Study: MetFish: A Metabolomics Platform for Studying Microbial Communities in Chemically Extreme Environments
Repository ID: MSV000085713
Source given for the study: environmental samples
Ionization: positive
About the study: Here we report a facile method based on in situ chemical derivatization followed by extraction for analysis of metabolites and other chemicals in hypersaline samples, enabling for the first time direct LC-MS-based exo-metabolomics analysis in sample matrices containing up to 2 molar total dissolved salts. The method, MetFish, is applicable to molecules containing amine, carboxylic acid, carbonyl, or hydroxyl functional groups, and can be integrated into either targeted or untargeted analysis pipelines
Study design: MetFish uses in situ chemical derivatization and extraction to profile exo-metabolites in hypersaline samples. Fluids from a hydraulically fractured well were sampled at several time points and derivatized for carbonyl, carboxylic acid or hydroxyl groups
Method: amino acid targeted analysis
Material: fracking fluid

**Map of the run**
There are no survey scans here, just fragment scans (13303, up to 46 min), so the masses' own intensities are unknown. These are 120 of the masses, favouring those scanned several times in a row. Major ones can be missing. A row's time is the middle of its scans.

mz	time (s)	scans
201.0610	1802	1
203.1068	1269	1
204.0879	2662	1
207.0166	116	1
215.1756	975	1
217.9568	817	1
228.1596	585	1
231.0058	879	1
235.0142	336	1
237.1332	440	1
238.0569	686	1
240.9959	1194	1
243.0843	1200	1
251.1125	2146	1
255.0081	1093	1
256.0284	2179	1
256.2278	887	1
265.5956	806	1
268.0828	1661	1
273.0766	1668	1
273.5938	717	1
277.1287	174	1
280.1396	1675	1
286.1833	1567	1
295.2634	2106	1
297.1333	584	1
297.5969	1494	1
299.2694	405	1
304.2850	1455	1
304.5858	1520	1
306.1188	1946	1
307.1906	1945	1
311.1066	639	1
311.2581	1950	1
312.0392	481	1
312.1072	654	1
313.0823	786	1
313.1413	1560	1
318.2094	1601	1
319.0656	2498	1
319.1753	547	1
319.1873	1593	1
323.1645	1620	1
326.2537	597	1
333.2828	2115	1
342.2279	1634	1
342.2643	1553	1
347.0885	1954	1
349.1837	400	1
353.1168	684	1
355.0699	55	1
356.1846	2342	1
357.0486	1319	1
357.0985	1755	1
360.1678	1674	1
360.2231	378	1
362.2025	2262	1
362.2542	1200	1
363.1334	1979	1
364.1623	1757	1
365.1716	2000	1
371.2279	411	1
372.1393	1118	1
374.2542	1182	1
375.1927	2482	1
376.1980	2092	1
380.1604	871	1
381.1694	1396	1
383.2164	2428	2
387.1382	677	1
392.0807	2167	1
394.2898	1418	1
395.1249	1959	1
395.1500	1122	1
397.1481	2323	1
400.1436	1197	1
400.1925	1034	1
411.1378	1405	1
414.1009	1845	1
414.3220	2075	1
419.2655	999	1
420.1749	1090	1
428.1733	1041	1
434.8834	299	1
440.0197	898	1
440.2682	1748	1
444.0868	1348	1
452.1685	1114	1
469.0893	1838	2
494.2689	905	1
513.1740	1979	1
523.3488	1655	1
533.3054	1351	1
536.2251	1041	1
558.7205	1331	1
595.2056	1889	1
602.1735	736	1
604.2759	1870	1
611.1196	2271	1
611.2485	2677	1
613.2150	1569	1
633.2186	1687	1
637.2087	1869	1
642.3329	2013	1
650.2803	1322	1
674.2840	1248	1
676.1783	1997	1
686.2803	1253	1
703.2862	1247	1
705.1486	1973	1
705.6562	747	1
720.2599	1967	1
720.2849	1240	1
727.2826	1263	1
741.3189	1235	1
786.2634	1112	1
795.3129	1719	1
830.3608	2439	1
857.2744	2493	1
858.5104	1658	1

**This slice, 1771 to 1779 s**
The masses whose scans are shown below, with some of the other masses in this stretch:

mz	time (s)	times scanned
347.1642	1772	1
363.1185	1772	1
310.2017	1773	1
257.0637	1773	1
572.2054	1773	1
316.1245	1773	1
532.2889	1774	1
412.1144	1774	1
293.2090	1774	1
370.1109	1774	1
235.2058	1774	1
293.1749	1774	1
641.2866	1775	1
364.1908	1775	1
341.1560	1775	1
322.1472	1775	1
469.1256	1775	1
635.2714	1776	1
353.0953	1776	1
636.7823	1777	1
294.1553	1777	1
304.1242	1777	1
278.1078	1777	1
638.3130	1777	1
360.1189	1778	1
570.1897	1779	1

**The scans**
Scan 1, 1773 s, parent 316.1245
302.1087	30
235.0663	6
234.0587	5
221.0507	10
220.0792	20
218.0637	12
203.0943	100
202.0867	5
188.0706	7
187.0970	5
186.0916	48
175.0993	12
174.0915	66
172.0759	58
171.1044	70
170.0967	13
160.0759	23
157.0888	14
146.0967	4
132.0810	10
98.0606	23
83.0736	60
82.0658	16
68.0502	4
Probably not a sample metabolite as such: calcium adduct ion, CaC11H24N4O2S+.

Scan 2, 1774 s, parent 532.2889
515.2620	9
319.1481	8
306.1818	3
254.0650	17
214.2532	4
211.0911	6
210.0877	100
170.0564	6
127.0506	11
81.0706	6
Tentative composition C25H38N7O6+.
Peaks:
- 515.2620 = C25H35N6O6+ (NH3 lost)
- 254.0650 = C7H8N7O4+
- 214.2532 = C14H32N+
- 210.0877 = C9H12N3O3+
- 170.0564 = C6H8N3O3+
- 127.0506 = C5H7N2O2+
- 81.0706 = C6H9+

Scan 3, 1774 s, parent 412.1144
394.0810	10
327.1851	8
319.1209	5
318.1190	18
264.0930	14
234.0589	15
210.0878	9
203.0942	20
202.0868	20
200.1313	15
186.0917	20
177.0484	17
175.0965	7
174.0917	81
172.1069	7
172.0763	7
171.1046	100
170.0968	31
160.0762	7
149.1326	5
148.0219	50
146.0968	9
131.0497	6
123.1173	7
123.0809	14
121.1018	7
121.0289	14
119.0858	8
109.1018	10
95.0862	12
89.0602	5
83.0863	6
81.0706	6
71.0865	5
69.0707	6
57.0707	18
Fragments with one fitting formula: 146.0968 C10H12N+, 123.1173 C9H15+, 123.0809 C8H11O+, 121.1018 C9H13+, 119.0858 C9H11+, 109.1018 C8H13+, 95.0862 C7H11+, 89.0602 C4H9O2+, 83.0863 C6H11+, 81.0706 C6H9+, 69.0707 C5H9+, 57.0707 C4H9+.

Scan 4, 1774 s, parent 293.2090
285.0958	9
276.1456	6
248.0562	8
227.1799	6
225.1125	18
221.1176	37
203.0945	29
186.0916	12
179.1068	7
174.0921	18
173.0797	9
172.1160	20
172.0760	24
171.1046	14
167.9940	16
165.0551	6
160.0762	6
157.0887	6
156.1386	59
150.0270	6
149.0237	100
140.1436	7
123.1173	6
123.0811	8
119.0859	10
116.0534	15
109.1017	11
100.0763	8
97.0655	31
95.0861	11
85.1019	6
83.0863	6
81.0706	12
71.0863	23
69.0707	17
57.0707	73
The ion is C16H30NaO3+. This ion alone may not settle the call.

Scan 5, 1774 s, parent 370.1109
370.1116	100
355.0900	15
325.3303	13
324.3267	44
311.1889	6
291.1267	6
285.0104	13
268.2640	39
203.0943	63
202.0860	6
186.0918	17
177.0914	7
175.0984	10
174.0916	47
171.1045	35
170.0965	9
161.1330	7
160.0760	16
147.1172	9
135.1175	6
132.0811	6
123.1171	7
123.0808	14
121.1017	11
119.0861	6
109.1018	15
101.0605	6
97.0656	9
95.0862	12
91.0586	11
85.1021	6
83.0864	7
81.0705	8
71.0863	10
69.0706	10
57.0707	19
Tentative composition C20H20NO4S+.
Peaks:
- 370.1116 = C20H20NO4S+ precursor
- 355.0900 = C19H17NO4S+•
- 203.0943 = C12H13NO2+•
- 186.0918 = C12H12NO+
- 177.0914 = C11H13O2+
- 160.0760 = C10H10NO+
- 147.1172 = C11H15+
- 135.1175 = C10H15+
- 132.0811 = C9H10N+
- 123.0808 = C8H11O+
- 121.1017 = C9H13+
- 119.0861 = C9H11+
- 109.1018 = C8H13+
- 101.0605 = C5H9O2+
- 97.0656 = C6H9O+
- 95.0862 = C7H11+
- 91.0586 = C4H11S+
- 85.1021 = C6H13+
- 83.0864 = C6H11+
- 81.0705 = C6H9+
- 71.0863 = C5H11+
- 69.0706 = C5H9+
- 57.0707 = C4H9+

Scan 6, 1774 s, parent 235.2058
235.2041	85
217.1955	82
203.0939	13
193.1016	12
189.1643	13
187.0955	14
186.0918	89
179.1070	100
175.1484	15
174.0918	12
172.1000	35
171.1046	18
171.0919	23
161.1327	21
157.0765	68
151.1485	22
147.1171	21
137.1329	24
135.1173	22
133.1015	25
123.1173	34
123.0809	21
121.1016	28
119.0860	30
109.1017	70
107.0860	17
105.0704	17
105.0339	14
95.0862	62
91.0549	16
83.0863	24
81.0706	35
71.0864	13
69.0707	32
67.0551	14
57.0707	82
The ion is C16H27O+.
Peaks:
- 235.2041 = C16H27O+ precursor
- 217.1955 = C16H25+ (H2O lost)
- 189.1643 = C14H21+ (C2H6O lost)
- 175.1484 = C13H19+ (C3H8O lost)
- 161.1327 = C12H17+ (C4H10O lost)
- 151.1485 = C11H19+ (C5H8O lost)
- 147.1171 = C11H15+ (C5H12O lost)
- 137.1329 = C10H17+ (C6H10O lost)
- 135.1173 = C10H15+
- 133.1015 = C10H13+
- 123.1173 = C9H15+
- 123.0809 = C8H11O+
- 121.1016 = C9H13+
- 119.0860 = C9H11+
- 109.1017 = C8H13+
- 107.0860 = C8H11+
- 105.0704 = C8H9+
- 95.0862 = C7H11+
- 91.0549 = C7H7+
- 83.0863 = C6H11+
- 81.0706 = C6H9+
- 71.0864 = C5H11+
- 69.0707 = C5H9+
- 67.0551 = C5H7+
- 57.0707 = C4H9+

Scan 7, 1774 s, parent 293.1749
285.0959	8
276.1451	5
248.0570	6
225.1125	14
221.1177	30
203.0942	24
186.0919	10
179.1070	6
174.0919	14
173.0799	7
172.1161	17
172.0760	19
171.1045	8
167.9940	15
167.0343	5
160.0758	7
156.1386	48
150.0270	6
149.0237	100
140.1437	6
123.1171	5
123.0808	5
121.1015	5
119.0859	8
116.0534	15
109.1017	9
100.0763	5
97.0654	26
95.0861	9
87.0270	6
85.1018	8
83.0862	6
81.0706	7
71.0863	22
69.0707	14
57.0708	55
Tentative composition C17H25O4+. Likely class: Benzene and substituted derivatives.
Peaks:
- 225.1125 = C12H17O4+ (C5H8 lost)
- 221.1177 = C13H17O3+ (C4H8O lost)
- 179.1070 = C11H15O2+
- 167.0343 = C8H7O4+
- 149.0237 = C8H5O3+
- 123.1171 = C9H15+
- 123.0808 = C8H11O+
- 121.1015 = C9H13+
- 119.0859 = C9H11+
- 109.1017 = C8H13+
- 97.0654 = C6H9O+
- 95.0861 = C7H11+
- 85.1018 = C6H13+
- 83.0862 = C6H11+
- 81.0706 = C6H9+
- 71.0863 = C5H11+
- 69.0707 = C5H9+
- 57.0708 = C4H9+

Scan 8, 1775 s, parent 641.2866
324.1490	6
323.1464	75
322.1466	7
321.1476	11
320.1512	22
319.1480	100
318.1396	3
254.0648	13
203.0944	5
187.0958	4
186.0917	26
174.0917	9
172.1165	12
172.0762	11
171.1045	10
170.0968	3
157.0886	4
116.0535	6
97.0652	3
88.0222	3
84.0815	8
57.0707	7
Fragments with one fitting formula: 84.0815 C5H10N+, 57.0707 C4H9+.

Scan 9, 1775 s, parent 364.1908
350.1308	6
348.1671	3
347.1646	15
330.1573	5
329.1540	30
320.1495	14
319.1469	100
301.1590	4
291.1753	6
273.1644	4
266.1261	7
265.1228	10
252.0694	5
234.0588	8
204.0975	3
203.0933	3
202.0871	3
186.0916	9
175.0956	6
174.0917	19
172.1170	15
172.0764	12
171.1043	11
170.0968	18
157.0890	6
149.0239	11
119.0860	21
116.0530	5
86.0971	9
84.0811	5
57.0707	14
Mass differences fit NH3 to 347.1646, H2O + NH3 to 329.1540. Candidate ion formulas, none certain: C15H30N3O5S+, score 0.53. The first would be C15H29N3O5S as [M+H]+. Assuming C15H30N3O5S+: assigned ions: 347.1646 C15H27N2O5S+, 329.1540 C15H25N2O4S+, 301.1590 C14H25N2O3S+, 291.1753 C13H27N2O3S+, 273.1644 C13H25N2O2S+, 265.1228 C10H21N2O4S+, 186.0916 C12H12NO+, 172.1170 C9H18NS+, 172.0764 C11H10NO+, 149.0239 C8H5O3+, 119.0860 C9H11+, 116.0530 C5H10NS+, 86.0971 C5H12N+, 84.0811 C5H10N+, 57.0707 C4H9+.

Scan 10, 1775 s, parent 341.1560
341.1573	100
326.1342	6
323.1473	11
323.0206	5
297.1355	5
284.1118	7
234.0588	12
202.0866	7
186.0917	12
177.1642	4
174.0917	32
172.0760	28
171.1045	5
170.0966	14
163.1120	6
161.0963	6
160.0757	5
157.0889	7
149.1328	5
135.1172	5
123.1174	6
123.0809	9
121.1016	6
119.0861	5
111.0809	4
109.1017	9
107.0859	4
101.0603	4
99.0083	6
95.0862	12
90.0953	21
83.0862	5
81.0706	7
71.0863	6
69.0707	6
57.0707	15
Mass differences fit H2O to 323.1473. Fragments with one fitting formula: 149.1328 C11H17+, 135.1172 C10H15+, 123.1174 C9H15+, 123.0809 C8H11O+, 121.1016 C9H13+, 119.0861 C9H11+, 111.0809 C7H11O+, 109.1017 C8H13+, 107.0859 C8H11+, 101.0603 C5H9O2+, 99.0083 C4H3O3+, 95.0862 C7H11+, 83.0862 C6H11+, 81.0706 C6H9+, 71.0863 C5H11+, 69.0707 C5H9+, 57.0707 C4H9+.

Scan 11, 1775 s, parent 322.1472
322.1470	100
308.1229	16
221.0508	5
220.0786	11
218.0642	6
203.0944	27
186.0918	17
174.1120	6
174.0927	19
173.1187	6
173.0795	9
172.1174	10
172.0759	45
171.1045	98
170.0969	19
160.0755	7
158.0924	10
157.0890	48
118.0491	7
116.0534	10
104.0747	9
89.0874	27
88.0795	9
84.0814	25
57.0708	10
Candidate ion formulas, none certain: C17H24NO3S+, score 0.58. The first would be C17H23NO3S as [M+H]+. Assuming C17H24NO3S+: fragment formulas: 218.0642 C12H12NOS+, 186.0918 C12H12NO+, 173.1187 C9H17O3+, 172.0759 C11H10NO+, 116.0534 C5H10NS+, 84.0814 C5H10N+, 57.0708 C4H9+.

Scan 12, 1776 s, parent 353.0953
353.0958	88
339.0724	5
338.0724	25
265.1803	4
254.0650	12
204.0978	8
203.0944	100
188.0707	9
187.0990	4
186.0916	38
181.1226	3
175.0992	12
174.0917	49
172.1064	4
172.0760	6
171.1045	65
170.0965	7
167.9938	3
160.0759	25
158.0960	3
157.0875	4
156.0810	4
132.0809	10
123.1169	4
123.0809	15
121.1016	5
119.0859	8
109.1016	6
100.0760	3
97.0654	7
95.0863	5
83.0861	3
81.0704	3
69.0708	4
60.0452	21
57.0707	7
Fragments with one fitting formula: 132.0809 C9H10N+, 123.0809 C8H11O+, 119.0859 C9H11+, 109.1016 C8H13+, 97.0654 C6H9O+, 60.0452 C2H6NO+, 57.0707 C4H9+. Candidate ion formulas, none certain: C19H17N2O3S+, score 0.18.

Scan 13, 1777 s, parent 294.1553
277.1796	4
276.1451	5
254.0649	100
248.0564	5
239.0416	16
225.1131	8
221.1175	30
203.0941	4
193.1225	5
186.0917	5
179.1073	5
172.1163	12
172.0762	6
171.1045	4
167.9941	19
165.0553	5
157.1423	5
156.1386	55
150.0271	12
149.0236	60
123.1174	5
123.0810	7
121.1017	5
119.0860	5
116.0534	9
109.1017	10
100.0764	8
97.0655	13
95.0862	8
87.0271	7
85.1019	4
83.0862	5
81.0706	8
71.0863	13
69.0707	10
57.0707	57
Fragments with one fitting formula: 100.0764 C5H10NO+, 97.0655 C6H9O+, 95.0862 C7H11+, 83.0862 C6H11+, 81.0706 C6H9+, 71.0863 C5H11+, 69.0707 C5H9+, 57.0707 C4H9+.

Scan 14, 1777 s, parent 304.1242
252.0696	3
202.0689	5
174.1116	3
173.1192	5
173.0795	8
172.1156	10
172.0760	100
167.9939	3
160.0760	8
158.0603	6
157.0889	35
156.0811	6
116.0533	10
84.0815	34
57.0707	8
Fragments with one fitting formula: 84.0815 C5H10N+, 57.0707 C4H9+. Often a marker: 84.0815 (lysine or pipecolate immonium); isomers are possible.

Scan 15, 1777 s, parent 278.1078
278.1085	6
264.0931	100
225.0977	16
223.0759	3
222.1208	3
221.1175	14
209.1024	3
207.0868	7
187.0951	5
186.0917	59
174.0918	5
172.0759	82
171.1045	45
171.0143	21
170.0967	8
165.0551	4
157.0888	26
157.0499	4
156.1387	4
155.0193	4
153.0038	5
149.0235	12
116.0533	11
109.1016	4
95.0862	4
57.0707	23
Fragments with one fitting formula: 57.0707 C4H9+.

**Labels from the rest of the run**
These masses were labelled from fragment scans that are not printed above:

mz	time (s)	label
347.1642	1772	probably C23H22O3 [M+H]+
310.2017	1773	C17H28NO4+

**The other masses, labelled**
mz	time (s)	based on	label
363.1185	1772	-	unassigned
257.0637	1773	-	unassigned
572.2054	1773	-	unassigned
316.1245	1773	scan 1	probably a calcium adduct ion
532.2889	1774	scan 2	tentatively C25H38N7O6+
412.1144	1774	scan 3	unassigned
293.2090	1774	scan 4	probably C16H30NaO3+
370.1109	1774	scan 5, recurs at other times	tentatively C20H20NO4S+ (perhaps background, or a peak's tail)
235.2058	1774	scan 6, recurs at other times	C16H27O+ (perhaps background, or a peak's tail)
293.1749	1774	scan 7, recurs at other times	tentatively C17H25O4+ (perhaps background, or a peak's tail)
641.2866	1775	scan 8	unassigned
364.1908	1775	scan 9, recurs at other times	unassigned (perhaps background, or a peak's tail)
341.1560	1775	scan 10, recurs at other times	unassigned (perhaps background, or a peak's tail)
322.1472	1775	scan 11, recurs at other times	unassigned (perhaps background, or a peak's tail)
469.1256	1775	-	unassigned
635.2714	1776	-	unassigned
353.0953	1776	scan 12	unassigned
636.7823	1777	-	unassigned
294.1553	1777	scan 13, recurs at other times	unassigned (perhaps background, or a peak's tail)
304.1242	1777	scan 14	unassigned
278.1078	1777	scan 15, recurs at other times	unassigned (perhaps background, or a peak's tail)
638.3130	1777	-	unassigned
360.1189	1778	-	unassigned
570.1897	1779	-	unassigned